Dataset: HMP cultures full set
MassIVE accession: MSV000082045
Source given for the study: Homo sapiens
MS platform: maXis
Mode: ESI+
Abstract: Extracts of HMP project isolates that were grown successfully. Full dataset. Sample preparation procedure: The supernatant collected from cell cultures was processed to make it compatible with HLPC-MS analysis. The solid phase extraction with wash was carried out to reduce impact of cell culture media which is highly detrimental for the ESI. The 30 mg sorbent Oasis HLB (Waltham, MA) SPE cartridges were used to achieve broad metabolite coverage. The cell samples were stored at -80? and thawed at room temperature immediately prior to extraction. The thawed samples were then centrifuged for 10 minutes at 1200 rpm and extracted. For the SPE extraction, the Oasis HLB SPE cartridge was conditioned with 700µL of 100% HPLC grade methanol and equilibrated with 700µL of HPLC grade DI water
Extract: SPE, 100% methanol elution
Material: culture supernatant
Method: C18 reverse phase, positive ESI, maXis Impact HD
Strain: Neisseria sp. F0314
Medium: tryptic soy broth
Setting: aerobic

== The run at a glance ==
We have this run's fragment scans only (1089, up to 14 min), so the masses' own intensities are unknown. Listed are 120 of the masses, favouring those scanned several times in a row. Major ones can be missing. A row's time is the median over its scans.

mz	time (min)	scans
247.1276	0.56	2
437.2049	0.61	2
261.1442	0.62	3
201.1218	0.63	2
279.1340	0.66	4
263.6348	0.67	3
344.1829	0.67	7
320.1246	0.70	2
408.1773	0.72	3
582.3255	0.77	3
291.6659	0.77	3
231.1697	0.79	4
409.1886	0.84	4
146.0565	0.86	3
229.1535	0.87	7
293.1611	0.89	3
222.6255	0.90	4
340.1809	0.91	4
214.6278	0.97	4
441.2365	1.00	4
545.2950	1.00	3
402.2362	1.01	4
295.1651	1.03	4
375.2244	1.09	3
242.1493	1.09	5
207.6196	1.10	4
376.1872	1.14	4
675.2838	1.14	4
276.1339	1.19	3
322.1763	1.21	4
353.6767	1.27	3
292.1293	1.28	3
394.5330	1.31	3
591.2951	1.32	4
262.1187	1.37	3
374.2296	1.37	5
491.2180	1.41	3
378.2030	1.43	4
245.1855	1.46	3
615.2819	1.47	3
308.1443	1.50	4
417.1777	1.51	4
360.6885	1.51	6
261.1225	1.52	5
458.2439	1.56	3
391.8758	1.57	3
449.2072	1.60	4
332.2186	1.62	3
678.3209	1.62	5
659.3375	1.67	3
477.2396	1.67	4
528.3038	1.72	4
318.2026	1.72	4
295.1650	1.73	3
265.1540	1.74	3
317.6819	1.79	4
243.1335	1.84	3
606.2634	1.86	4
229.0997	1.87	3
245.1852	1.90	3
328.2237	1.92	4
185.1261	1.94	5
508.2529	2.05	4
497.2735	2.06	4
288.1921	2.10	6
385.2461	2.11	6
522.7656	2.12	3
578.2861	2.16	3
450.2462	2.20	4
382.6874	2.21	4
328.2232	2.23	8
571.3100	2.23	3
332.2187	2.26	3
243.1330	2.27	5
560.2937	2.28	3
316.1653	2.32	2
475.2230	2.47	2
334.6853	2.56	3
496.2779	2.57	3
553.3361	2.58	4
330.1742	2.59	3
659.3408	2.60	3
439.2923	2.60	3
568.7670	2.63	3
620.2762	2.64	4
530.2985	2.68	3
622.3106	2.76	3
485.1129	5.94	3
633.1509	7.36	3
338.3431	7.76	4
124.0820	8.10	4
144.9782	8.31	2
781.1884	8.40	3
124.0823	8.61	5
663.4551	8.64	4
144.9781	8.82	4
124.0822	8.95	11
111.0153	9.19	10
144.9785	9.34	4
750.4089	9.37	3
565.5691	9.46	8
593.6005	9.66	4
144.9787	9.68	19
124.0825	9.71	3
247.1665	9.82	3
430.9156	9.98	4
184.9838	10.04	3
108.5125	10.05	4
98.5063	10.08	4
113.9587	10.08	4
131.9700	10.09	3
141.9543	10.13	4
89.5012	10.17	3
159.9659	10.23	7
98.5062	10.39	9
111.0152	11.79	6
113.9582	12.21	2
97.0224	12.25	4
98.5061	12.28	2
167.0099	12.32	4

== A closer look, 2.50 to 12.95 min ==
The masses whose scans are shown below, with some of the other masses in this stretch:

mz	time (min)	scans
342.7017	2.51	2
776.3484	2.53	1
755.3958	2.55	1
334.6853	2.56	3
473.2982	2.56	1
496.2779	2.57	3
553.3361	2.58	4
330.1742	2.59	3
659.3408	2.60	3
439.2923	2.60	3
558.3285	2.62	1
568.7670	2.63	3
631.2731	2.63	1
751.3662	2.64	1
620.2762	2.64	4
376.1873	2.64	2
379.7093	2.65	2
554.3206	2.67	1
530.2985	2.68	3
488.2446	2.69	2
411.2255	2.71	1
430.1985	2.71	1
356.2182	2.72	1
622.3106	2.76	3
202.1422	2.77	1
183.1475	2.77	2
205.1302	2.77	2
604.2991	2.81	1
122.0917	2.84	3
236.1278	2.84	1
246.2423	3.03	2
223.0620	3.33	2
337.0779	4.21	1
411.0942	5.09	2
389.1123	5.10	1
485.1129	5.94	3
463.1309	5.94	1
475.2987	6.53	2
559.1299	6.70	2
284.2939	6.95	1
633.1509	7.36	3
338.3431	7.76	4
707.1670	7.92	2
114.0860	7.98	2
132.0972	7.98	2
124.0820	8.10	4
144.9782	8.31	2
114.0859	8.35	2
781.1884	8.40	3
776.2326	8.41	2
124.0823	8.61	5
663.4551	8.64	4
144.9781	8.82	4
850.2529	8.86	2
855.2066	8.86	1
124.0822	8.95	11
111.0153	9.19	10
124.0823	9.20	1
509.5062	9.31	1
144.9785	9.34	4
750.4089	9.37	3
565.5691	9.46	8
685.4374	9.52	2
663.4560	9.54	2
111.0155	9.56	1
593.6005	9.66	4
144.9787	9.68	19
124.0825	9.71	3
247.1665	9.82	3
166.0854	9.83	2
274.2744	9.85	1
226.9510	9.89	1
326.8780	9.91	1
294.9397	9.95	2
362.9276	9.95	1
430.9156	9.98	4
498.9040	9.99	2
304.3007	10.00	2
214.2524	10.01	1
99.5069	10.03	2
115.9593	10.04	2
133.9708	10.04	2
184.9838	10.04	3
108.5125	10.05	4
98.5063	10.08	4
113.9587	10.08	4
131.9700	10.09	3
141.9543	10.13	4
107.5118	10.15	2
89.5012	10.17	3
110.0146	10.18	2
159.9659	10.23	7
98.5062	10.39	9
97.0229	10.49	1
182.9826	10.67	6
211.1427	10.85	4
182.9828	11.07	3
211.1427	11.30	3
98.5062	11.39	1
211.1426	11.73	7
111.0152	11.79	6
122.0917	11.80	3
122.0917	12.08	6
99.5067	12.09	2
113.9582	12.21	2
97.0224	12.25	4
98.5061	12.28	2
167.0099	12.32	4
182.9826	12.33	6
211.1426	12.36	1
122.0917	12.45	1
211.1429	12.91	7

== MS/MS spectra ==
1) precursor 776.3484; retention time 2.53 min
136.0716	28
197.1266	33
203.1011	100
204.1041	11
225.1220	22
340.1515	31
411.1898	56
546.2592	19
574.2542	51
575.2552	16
C35H50N7O13+; most likely C35H49N7O13 as [M+H]+. No structure assigned. Confidence 0.95. Likely class: Polypeptides.
Peak assignments:
  m/z 136.0716 C3H10N3O3+
  m/z 203.1011 C8H15N2O4+
  m/z 225.1220 C11H17N2O3+
  m/z 574.2542 C32H36N3O7+

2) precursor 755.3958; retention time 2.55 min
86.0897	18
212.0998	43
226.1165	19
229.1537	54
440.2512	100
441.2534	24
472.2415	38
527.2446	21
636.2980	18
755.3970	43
C33H55N8O12+; most likely C33H54N8O12 as [M+H]+. No structure assigned. Confidence 0.78.
Peak assignments:
  m/z 229.1537 C11H21N2O3+
  m/z 755.3970 C33H55N8O12+ (precursor)

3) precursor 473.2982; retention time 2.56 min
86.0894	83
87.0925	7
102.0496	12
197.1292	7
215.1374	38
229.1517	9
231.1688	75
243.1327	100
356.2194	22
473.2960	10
C22H41N4O7+; most likely C22H40N4O7 as [M+H]+. No structure assigned. Confidence 0.96.
Peak assignments:
  m/z 197.1292 C10H17N2O2+
  m/z 215.1374 C10H19N2O3+
  m/z 231.1688 C11H23N2O3+
  m/z 243.1327 C11H19N2O4+

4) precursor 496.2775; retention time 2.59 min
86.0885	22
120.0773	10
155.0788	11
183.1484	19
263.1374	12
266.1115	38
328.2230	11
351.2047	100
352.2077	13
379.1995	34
C23H38N5O7+; most likely C23H37N5O7 as [M+H]+. No structure assigned. This scan alone may not settle the call. Confidence 0.92.
Peak assignments:
  m/z 120.0773 C3H10N3O2+
  m/z 155.0788 C5H9N5O+•
  m/z 183.1484 C10H19N2O+
  m/z 263.1374 C14H19N2O3+
  m/z 266.1115 C12H16N3O4+
  m/z 328.2230 C16H30N3O4+ loss of C7H8N2O3
  m/z 351.2047 C22H27N2O2+
Structure candidates for C23H37N5O7 [M+H]+, most likely first:
  13% CCC(C)C(NC(=O)C1CCCN1C(=O)CNC(=O)C1CCC(=O)N1)C(=O)NC(C(=O)O)C(C)C (in silico)
  3% CC(C)CC(NC(=O)C1CCCN1C(=O)CNC(=O)C1CCC(=O)N1)C(=O)NC(C(=O)O)C(C)C (in silico)
  84% something else

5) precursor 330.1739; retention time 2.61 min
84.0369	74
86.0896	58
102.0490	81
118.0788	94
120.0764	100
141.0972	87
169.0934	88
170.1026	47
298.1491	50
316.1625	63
Unassigned.

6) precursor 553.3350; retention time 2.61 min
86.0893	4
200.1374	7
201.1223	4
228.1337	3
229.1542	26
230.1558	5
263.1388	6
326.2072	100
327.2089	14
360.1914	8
[M+H]+ of C26H44N6O7; a weak lead is CCC(C)C(NC(=O)C(N)CC(N)=O)C(=O)N1CCCC1C(=O)N1CCCC1C(=O)NC(CC(C)C)C(=O)O or something close to it. Confidence 0.52.
Peak assignments:
  m/z 201.1223 C9H17N2O3+
  m/z 229.1542 C11H21N2O3+
  m/z 263.1388 C14H19N2O3+
  m/z 326.2072 C16H28N3O4+
  m/z 360.1914 C19H26N3O4+ loss of C7H19N3O3
Structure candidates for C26H44N6O7 [M+H]+, most likely first:
  36% CCC(C)C(NC(=O)C(N)CC(N)=O)C(=O)N1CCCC1C(=O)N1CCCC1C(=O)NC(CC(C)C)C(=O)O
  5% CCC(C)C(NC(=O)C1CCCN1C(=O)C1CCCN1C(=O)C(NC(=O)C(N)CC(N)=O)C(C)CC)C(=O)O (in silico)
  3% CC(C)CC(NC(=O)C1CCCN1C(=O)C1CCCN1C(=O)C(NC(=O)C(N)CCC(N)=O)C(C)C)C(=O)O (in silico)
  56% something else

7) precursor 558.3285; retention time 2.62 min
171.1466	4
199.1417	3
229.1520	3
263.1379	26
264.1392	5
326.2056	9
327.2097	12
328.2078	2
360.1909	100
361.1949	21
Likely CC(C)C(N)C(=O)NC(C(=O)N1CCCC1C(=O)N1CCCC1C(=O)NC(Cc1ccccc1)C(=O)O)C(C)C or a close isomer (C29H43N5O6, [M+H]+). Confidence 0.77. Likely class: Polypeptides.
Peak assignments:
  m/z 263.1379 C14H19N2O3+
  m/z 326.2056 C16H28N3O4+
  m/z 360.1909 C19H26N3O4+ loss of C10H18N2O2

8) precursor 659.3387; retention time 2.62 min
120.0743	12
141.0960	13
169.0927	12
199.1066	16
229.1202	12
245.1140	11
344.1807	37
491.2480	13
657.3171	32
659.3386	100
C32H47N6O9+; most likely C32H46N6O9 as [M+H]+. No structure assigned. Confidence 0.82.
Peak assignments:
  m/z 199.1066 C9H15N2O3+
  m/z 344.1807 C15H26N3O6+
  m/z 659.3386 C32H47N6O9+ (precursor)
Structure candidates for C32H46N6O9 [M+H]+, most likely first:
  13% CC(N)C(=O)N1CCCC1C(=O)NC(Cc1ccccc1)C(=O)N1CCCC1C(=O)NC(CCC(=O)O)C(=O)NC(C(=O)O)C(C)C (in silico)
  87% something else

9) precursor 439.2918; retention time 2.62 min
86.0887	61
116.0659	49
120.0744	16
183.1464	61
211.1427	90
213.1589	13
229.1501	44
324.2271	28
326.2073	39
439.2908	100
Ion formula C22H39N4O5+; adduct and structure open. This scan alone may not settle the call.

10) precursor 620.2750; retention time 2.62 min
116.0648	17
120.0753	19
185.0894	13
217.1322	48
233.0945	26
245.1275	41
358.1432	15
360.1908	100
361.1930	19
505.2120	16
C29H42N5O8S+; most likely C29H41N5O8S as [M+H]+. No structure assigned. Confidence 0.93. Likely class: Polypeptides. This scan alone may not settle the call.
Peak assignments:
  m/z 120.0753 C3H10N3O2+
  m/z 185.0894 C6H11N5O2+•
  m/z 217.1322 C13H17N2O+
  m/z 245.1275 C14H17N2O2+
  m/z 358.1432 C15H24N3O5S+
  m/z 505.2120 C24H33N4O6S+ loss of C5H9NO2
Structure candidates for C29H41N5O8S [M+H]+, most likely first:
  21% CSCCC(NC(=O)C(N)CCC(=O)O)C(=O)N1CCCC1C(=O)NC(Cc1ccccc1)C(=O)N1CCCC1C(=O)O (in silico)
  79% something else

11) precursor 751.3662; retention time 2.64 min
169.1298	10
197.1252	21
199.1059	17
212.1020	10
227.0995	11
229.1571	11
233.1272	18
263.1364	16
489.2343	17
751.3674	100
Best ion formula, uncertain: C38H51N6O10+. Confidence 0.58.
Peak assignments:
  m/z 197.1252 C5H17N4O4+
  m/z 212.1020 C9H14N3O3+
  m/z 229.1571 C16H21O+
  m/z 233.1272 C13H17N2O2+
  m/z 751.3674 C38H51N6O10+ (precursor)
Structure candidates for C38H50N6O10 [M+H]+, most likely first:
  26% CC(C)C(NC(=O)C(N)Cc1ccc(O)cc1)C(=O)N1CCCC1C(=O)NC(CCC(=O)O)C(=O)N1CCCC1C(=O)NC(Cc1ccccc1)C(=O)O
  14% CC(C)C(NC(=O)C1CCCN1C(=O)C(N)Cc1ccc(O)cc1)C(=O)NC(CCC(=O)O)C(=O)N1CCCC1C(=O)NC(Cc1ccccc1)C(=O)O
  13% beta-Casomorphin (1-6), CC(C)C(NC(=O)C(Cc1ccccc1)NC(=O)C1CCCN1C(=O)C(N)Cc1ccc(O)cc1)C(=O)NC(CCC(=O)O)C(=O)N1CCCC1C(=O)O
  47% something else

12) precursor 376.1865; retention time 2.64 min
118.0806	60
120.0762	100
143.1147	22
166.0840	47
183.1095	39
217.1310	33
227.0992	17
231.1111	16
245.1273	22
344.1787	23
Best ion formula, uncertain: C19H26N3O5+. Confidence 0.62.
Peak assignments:
  m/z 120.0762 C3H10N3O2+
  m/z 231.1111 C13H15N2O2+ loss of C6H11NO3
  m/z 245.1273 C14H17N2O2+ loss of C5H9NO3

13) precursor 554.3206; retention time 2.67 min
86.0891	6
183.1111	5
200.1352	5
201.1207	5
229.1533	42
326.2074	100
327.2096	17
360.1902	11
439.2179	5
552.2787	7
C26H44N5O8+; most likely C26H43N5O8 as [M+H]+. No structure assigned. Confidence 0.85.
Peak assignments:
  m/z 229.1533 C11H21N2O3+
  m/z 326.2074 C16H28N3O4+
  m/z 360.1902 C19H26N3O4+ loss of C7H18N2O4
  m/z 439.2179 C20H31N4O7+ loss of C6H13NO
Structure candidates for C26H43N5O8 [M+H]+, most likely first:
  8% CCC(C)C(NC(=O)C1CCCN1C(=O)C1CCCN1C(=O)C(NC(=O)C(N)CC(=O)O)C(C)CC)C(=O)O (in silico)
  3% CCC(C)C(NC(=O)C(N)CC(=O)O)C(=O)N1CCCC1C(=O)N1CCCC1C(=O)NC(CC(C)C)C(=O)O (in silico)
  89% something else

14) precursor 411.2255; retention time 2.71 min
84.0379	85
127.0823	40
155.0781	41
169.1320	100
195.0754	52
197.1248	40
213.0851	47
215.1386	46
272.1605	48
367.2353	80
Precursor loses CO2 to 367.2353.

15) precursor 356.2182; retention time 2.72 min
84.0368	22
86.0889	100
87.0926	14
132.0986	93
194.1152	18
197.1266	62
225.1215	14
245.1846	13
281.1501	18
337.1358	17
C17H30N3O5+; most likely C17H29N3O5 as [M+H]+. No structure assigned.

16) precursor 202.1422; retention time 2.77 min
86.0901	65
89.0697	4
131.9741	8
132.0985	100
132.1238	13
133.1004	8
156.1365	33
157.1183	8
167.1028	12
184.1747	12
Best ion formula, uncertain: C10H20NO3+. This scan alone may not settle the call. Much of the strong signal is not assigned to this ion.

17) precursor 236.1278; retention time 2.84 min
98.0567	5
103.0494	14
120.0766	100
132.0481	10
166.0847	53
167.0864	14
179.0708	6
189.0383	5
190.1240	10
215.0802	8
Best ion formula, uncertain: C13H18NO3+. This scan alone may not settle the call. Confidence 0.79.
Peak assignments:
  m/z 166.0847 C9H12NO2+ loss of C4H6O
  m/z 179.0708 C10H11O3+ loss of C3H7N
Structure candidates for C13H17NO3 [M+H]+, most likely first:
  21% 2-(2-methylpropanoylamino)-3-phenylpropanoic acid, CC(C)C(=O)NC(Cc1ccccc1)C(=O)O
  12% Phe-C4:0, CCCC(=O)NC(Cc1ccccc1)C(=O)O
  67% something else

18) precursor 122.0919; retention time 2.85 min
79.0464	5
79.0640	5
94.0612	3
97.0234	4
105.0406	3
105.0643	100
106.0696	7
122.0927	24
Best ion formula, uncertain: C3H12N3O2+. This scan alone may not settle the call. Confidence 0.62.
Peak assignments:
  m/z 105.0643 C3H9N2O2+ loss of NH3
  m/z 122.0927 C3H12N3O2+ (precursor)

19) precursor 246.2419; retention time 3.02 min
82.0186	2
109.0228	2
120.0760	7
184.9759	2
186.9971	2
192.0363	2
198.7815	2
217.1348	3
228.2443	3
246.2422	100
Best ion formula, uncertain: C14H32NO2+. This scan alone may not settle the call.

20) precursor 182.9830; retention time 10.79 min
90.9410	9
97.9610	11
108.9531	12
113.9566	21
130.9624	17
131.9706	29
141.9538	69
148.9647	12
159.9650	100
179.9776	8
Reads as inorganic or metal-containing ion. This scan alone may not settle the call. Confidence 0.74.

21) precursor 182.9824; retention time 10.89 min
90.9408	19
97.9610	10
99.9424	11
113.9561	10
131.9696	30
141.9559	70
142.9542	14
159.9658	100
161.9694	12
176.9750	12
Reads as inorganic or metal-containing ion. Confidence 0.80.

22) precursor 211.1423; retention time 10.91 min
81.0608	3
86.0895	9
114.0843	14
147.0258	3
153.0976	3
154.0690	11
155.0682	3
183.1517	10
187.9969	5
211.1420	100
Best ion formula, uncertain: C11H19N2O2+. This scan alone may not settle the call.

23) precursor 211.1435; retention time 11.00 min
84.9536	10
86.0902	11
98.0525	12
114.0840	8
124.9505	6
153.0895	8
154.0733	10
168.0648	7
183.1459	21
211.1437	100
Best ion formula, uncertain: C11H19N2O2+.

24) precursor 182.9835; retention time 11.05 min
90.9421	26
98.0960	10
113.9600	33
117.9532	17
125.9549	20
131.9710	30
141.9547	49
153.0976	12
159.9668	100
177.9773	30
Reads as inorganic or metal-containing ion. Confidence 0.80.

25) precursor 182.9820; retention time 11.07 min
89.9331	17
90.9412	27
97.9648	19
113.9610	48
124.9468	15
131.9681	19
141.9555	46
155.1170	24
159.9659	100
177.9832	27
Reads as inorganic or metal-containing ion. This scan alone may not settle the call. Confidence 0.72.

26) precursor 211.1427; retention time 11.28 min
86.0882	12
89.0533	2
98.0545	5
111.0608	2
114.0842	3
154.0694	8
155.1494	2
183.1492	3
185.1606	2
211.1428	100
Best ion formula, uncertain: C11H19N2O2+. This scan alone may not settle the call.

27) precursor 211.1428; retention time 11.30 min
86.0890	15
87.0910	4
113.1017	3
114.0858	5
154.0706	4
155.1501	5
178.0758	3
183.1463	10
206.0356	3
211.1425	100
Ion formula C11H19N2O2+; adduct and structure open. This scan alone may not settle the call.

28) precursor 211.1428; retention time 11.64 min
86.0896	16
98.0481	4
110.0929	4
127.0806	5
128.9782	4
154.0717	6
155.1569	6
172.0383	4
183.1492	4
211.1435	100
Ion formula C11H19N2O2+; adduct and structure open. This scan alone may not settle the call.

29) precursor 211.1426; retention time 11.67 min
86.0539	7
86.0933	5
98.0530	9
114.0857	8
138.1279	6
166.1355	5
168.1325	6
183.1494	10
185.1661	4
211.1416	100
Ion formula C11H19N2O2+; adduct and structure open. This scan alone may not settle the call.

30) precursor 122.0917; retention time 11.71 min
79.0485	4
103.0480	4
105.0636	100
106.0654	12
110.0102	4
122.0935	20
Best ion formula, uncertain: C3H12N3O2+. This scan alone may not settle the call.

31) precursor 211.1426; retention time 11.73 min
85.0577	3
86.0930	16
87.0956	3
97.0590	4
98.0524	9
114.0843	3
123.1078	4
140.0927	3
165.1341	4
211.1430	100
Ion formula C11H19N2O2+; adduct and structure open. This scan alone may not settle the call.

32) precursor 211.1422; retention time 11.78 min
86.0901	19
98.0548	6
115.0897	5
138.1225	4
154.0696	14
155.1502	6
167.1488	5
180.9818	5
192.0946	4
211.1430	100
Best ion formula, uncertain: C11H19N2O2+. This scan alone may not settle the call.

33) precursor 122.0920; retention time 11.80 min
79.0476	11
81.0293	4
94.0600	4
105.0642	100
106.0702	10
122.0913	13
Best ion formula, uncertain: C3H12N3O2+. This scan alone may not settle the call.

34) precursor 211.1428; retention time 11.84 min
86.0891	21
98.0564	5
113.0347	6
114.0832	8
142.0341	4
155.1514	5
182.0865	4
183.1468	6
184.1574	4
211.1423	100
Ion formula C11H19N2O2+; adduct and structure open. This scan alone may not settle the call.

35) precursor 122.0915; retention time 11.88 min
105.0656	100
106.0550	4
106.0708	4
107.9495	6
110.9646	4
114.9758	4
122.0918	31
C3H12N3O2+; most likely C3H11N3O2 as [M+H]+. No structure assigned. This scan alone may not settle the call. Confidence 0.71.
Peak assignments:
  m/z 105.0656 C3H9N2O2+ loss of NH3
  m/z 122.0918 C3H12N3O2+ (precursor)

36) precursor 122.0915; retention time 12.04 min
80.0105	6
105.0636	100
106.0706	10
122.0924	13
Best ion formula, uncertain: C3H12N3O2+. This scan alone may not settle the call.

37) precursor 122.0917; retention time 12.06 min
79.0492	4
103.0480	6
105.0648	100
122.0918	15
C3H12N3O2+; most likely C3H11N3O2 as [M+H]+. No structure assigned. This scan alone may not settle the call. Confidence 0.71.
Peak assignments:
  m/z 105.0648 C3H9N2O2+ loss of NH3
  m/z 122.0918 C3H12N3O2+ (precursor)

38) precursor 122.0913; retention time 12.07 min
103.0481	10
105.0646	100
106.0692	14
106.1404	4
Best ion formula, uncertain: C3H12N3O2+. This scan alone may not settle the call. Confidence 0.86.
Peak assignments:
  m/z 105.0646 C3H9N2O2+ loss of NH3

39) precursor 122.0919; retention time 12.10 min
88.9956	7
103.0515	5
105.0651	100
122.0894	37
C3H12N3O2+; most likely C3H11N3O2 as [M+H]+. No structure assigned. This scan alone may not settle the call. Confidence 0.72.
Peak assignments:
  m/z 105.0651 C3H9N2O2+ loss of NH3

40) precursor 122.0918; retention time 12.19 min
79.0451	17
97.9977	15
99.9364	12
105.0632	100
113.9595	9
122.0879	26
Best ion formula, uncertain: C3H12N3O2+. This scan alone may not settle the call.

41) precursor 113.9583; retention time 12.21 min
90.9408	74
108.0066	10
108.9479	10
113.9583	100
Reads as inorganic or metal-containing ion. Confidence 0.80.

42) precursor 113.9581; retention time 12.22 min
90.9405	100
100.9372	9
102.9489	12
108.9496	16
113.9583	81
Reads as inorganic or metal-containing ion. Confidence 0.80.

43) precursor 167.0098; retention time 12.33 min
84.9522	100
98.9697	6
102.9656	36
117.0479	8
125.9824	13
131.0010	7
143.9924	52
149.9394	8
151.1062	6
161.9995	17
Reads as inorganic or metal-containing ion. Confidence 0.80.

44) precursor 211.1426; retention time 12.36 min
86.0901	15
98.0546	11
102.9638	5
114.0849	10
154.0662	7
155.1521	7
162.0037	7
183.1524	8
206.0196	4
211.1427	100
Ion formula C11H19N2O2+; adduct and structure open. This scan alone may not settle the call.

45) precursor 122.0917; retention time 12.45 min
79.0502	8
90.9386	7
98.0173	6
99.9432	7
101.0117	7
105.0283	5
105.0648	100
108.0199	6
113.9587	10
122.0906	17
Best ion formula, uncertain: C3H12N3O2+. This scan alone may not settle the call. Confidence 0.65.
Peak assignments:
  m/z 105.0648 C3H9N2O2+ loss of NH3
  m/z 122.0906 C3H12N3O2+ (precursor)

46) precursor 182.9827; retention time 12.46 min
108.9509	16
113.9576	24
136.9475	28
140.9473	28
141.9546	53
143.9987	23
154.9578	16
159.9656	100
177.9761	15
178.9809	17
Reads as inorganic or metal-containing ion. This scan alone may not settle the call. Confidence 0.70.

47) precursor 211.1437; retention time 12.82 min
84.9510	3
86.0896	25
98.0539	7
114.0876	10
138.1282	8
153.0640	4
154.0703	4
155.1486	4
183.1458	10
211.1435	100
Best ion formula, uncertain: C11H19N2O2+.

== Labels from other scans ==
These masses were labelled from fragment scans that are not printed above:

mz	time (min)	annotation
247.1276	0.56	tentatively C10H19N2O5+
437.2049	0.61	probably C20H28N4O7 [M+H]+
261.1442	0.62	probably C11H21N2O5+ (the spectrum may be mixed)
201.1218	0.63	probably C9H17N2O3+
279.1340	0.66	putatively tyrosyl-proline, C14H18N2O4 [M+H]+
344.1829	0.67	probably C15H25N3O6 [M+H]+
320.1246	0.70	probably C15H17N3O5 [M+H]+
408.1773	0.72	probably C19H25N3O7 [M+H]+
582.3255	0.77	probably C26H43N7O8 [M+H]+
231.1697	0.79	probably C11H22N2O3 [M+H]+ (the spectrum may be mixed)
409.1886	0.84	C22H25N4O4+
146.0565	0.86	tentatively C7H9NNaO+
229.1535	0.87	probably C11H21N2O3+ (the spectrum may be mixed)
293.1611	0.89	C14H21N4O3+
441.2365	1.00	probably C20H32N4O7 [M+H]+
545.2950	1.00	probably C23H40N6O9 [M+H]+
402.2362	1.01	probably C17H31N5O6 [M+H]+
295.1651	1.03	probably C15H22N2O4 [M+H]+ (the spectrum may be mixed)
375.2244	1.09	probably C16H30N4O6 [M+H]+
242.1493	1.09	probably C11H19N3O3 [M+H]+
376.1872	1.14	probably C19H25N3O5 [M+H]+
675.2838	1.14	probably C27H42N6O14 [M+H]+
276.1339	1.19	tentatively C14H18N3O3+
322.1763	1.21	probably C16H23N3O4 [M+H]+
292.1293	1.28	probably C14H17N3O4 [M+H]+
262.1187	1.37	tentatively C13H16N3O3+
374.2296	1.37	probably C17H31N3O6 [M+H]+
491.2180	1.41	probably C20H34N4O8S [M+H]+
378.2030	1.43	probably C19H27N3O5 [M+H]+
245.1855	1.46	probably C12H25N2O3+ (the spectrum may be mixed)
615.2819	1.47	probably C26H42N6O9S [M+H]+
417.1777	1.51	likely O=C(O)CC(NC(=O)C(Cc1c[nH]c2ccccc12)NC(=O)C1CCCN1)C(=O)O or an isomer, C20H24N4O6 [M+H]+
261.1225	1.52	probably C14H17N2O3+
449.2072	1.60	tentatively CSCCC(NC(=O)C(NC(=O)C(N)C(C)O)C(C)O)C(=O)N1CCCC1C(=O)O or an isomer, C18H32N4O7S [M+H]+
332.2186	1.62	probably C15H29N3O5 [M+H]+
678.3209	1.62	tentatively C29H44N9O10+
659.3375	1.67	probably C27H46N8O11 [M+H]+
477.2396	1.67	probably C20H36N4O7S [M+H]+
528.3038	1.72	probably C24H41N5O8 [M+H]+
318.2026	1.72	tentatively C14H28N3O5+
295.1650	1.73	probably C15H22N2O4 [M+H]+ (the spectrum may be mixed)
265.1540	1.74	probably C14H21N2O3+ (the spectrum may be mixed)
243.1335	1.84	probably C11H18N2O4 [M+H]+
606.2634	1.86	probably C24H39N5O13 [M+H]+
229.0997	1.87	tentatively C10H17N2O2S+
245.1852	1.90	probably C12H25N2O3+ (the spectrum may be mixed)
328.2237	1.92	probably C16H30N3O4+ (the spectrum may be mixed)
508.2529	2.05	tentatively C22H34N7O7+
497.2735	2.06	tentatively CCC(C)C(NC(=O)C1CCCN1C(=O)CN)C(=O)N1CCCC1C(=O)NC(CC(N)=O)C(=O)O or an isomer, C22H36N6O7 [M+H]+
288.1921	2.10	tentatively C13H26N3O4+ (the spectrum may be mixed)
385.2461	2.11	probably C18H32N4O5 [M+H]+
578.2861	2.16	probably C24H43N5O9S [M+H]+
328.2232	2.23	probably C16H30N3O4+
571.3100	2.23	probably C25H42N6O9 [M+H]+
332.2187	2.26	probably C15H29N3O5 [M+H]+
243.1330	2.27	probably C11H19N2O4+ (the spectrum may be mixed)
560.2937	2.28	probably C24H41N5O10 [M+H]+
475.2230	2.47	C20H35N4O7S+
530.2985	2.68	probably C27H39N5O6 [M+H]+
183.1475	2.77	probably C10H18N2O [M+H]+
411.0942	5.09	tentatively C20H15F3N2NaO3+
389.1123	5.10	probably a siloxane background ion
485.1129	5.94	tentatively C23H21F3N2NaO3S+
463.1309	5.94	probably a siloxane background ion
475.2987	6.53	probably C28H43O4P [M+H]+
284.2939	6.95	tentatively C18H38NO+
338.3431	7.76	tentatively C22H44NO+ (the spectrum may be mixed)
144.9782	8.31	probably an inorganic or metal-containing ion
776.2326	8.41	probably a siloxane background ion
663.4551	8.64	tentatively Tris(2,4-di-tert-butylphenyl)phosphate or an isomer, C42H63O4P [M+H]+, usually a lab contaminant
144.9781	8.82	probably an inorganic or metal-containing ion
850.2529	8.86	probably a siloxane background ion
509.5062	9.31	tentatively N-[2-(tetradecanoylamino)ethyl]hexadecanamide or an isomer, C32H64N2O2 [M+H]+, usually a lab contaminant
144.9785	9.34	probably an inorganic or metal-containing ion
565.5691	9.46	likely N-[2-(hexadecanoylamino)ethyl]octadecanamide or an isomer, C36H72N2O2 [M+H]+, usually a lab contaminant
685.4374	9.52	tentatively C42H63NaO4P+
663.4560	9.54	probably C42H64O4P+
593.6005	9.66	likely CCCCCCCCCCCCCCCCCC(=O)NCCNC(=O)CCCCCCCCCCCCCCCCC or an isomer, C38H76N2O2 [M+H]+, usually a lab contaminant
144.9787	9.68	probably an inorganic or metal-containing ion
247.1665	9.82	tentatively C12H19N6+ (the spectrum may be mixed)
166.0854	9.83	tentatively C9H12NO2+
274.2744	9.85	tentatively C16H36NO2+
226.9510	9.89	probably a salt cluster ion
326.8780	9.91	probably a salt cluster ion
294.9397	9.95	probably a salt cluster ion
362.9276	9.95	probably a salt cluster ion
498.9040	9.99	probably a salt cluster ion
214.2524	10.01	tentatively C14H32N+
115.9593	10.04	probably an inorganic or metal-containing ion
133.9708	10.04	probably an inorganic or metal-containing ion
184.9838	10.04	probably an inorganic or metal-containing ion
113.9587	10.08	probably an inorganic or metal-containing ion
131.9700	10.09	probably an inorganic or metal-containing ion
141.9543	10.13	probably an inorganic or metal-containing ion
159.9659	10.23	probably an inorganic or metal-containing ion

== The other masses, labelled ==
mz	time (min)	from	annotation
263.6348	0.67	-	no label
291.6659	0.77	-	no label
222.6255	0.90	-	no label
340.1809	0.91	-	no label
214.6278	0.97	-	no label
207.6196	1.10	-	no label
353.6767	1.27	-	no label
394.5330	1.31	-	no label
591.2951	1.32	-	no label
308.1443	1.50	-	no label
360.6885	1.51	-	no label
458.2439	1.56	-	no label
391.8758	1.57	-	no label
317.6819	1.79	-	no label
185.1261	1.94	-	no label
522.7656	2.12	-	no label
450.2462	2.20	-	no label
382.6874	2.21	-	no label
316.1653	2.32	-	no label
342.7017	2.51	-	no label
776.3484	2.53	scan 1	probably C35H49N7O13 [M+H]+
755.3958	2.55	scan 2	probably C33H54N8O12 [M+H]+
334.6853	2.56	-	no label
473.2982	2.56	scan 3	probably C22H40N4O7 [M+H]+
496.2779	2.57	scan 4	probably C23H37N5O7 [M+H]+
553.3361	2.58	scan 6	tentatively CCC(C)C(NC(=O)C(N)CC(N)=O)C(=O)N1CCCC1C(=O)N1CCCC1C(=O)NC(CC(C)C)C(=O)O or an isomer, C26H44N6O7 [M+H]+
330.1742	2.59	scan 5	no label
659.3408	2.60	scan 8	probably C32H46N6O9 [M+H]+
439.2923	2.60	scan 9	probably C22H39N4O5+
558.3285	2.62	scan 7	likely CC(C)C(N)C(=O)NC(C(=O)N1CCCC1C(=O)N1CCCC1C(=O)NC(Cc1ccccc1)C(=O)O)C(C)C or an isomer, C29H43N5O6 [M+H]+
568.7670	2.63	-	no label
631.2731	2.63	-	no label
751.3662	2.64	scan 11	tentatively C38H51N6O10+
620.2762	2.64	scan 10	probably C29H41N5O8S [M+H]+
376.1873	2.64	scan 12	tentatively C19H26N3O5+
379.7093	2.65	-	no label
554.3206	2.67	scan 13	probably C26H43N5O8 [M+H]+
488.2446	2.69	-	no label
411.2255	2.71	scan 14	no label
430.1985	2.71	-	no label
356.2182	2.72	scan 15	probably C17H29N3O5 [M+H]+
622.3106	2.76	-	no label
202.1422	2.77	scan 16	tentatively C10H20NO3+ (the spectrum may be mixed)
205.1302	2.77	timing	probably [M+Na]+ of the molecule that gives 183.1475 (C10H18N2O)
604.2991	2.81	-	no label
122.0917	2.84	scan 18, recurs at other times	tentatively C3H12N3O2+ (perhaps background, or a peak's tail)
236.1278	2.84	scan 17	tentatively C13H18NO3+
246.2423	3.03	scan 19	tentatively C14H32NO2+
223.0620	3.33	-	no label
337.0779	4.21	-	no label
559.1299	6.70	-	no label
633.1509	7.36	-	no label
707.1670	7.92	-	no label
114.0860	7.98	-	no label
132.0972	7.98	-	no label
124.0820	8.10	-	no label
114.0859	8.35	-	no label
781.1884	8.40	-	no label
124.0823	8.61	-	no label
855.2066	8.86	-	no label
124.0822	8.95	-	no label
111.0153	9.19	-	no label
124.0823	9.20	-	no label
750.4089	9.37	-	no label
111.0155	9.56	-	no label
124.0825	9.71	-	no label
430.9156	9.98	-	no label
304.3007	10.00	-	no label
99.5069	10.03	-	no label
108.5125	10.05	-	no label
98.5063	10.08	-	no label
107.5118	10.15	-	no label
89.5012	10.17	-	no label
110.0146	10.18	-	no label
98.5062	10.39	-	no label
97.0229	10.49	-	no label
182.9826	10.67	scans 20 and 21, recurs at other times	probably an inorganic or metal-containing ion (perhaps background, or a peak's tail)
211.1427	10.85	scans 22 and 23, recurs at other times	tentatively C11H19N2O2+ (perhaps background, or a peak's tail)
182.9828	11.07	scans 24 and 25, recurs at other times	probably an inorganic or metal-containing ion (perhaps background, or a peak's tail)
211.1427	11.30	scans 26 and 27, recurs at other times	tentatively C11H19N2O2+ (perhaps background, or a peak's tail)
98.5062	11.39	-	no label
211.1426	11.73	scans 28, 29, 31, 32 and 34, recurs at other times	probably C11H19N2O2+ (perhaps background, or a peak's tail)
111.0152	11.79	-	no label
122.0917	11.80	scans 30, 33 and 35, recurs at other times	probably C3H11N3O2 [M+H]+ (perhaps background, or a peak's tail)
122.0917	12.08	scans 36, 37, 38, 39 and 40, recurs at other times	probably C3H11N3O2 [M+H]+ (perhaps background, or a peak's tail)
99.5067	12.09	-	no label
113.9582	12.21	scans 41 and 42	probably an inorganic or metal-containing ion
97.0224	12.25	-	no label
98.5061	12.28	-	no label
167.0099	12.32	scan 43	probably an inorganic or metal-containing ion
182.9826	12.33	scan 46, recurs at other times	probably an inorganic or metal-containing ion (perhaps background, or a peak's tail)
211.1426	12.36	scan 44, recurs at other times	probably C11H19N2O2+ (perhaps background, or a peak's tail)
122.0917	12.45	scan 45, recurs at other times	tentatively C3H12N3O2+ (perhaps background, or a peak's tail)
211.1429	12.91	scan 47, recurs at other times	tentatively C11H19N2O2+ (perhaps background, or a peak's tail)

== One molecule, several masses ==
- At 2.77 min, 2 masses probably come from one molecule, C10H18N2O: 183.1475 [M+H]+ and 205.1302 [M+Na]+.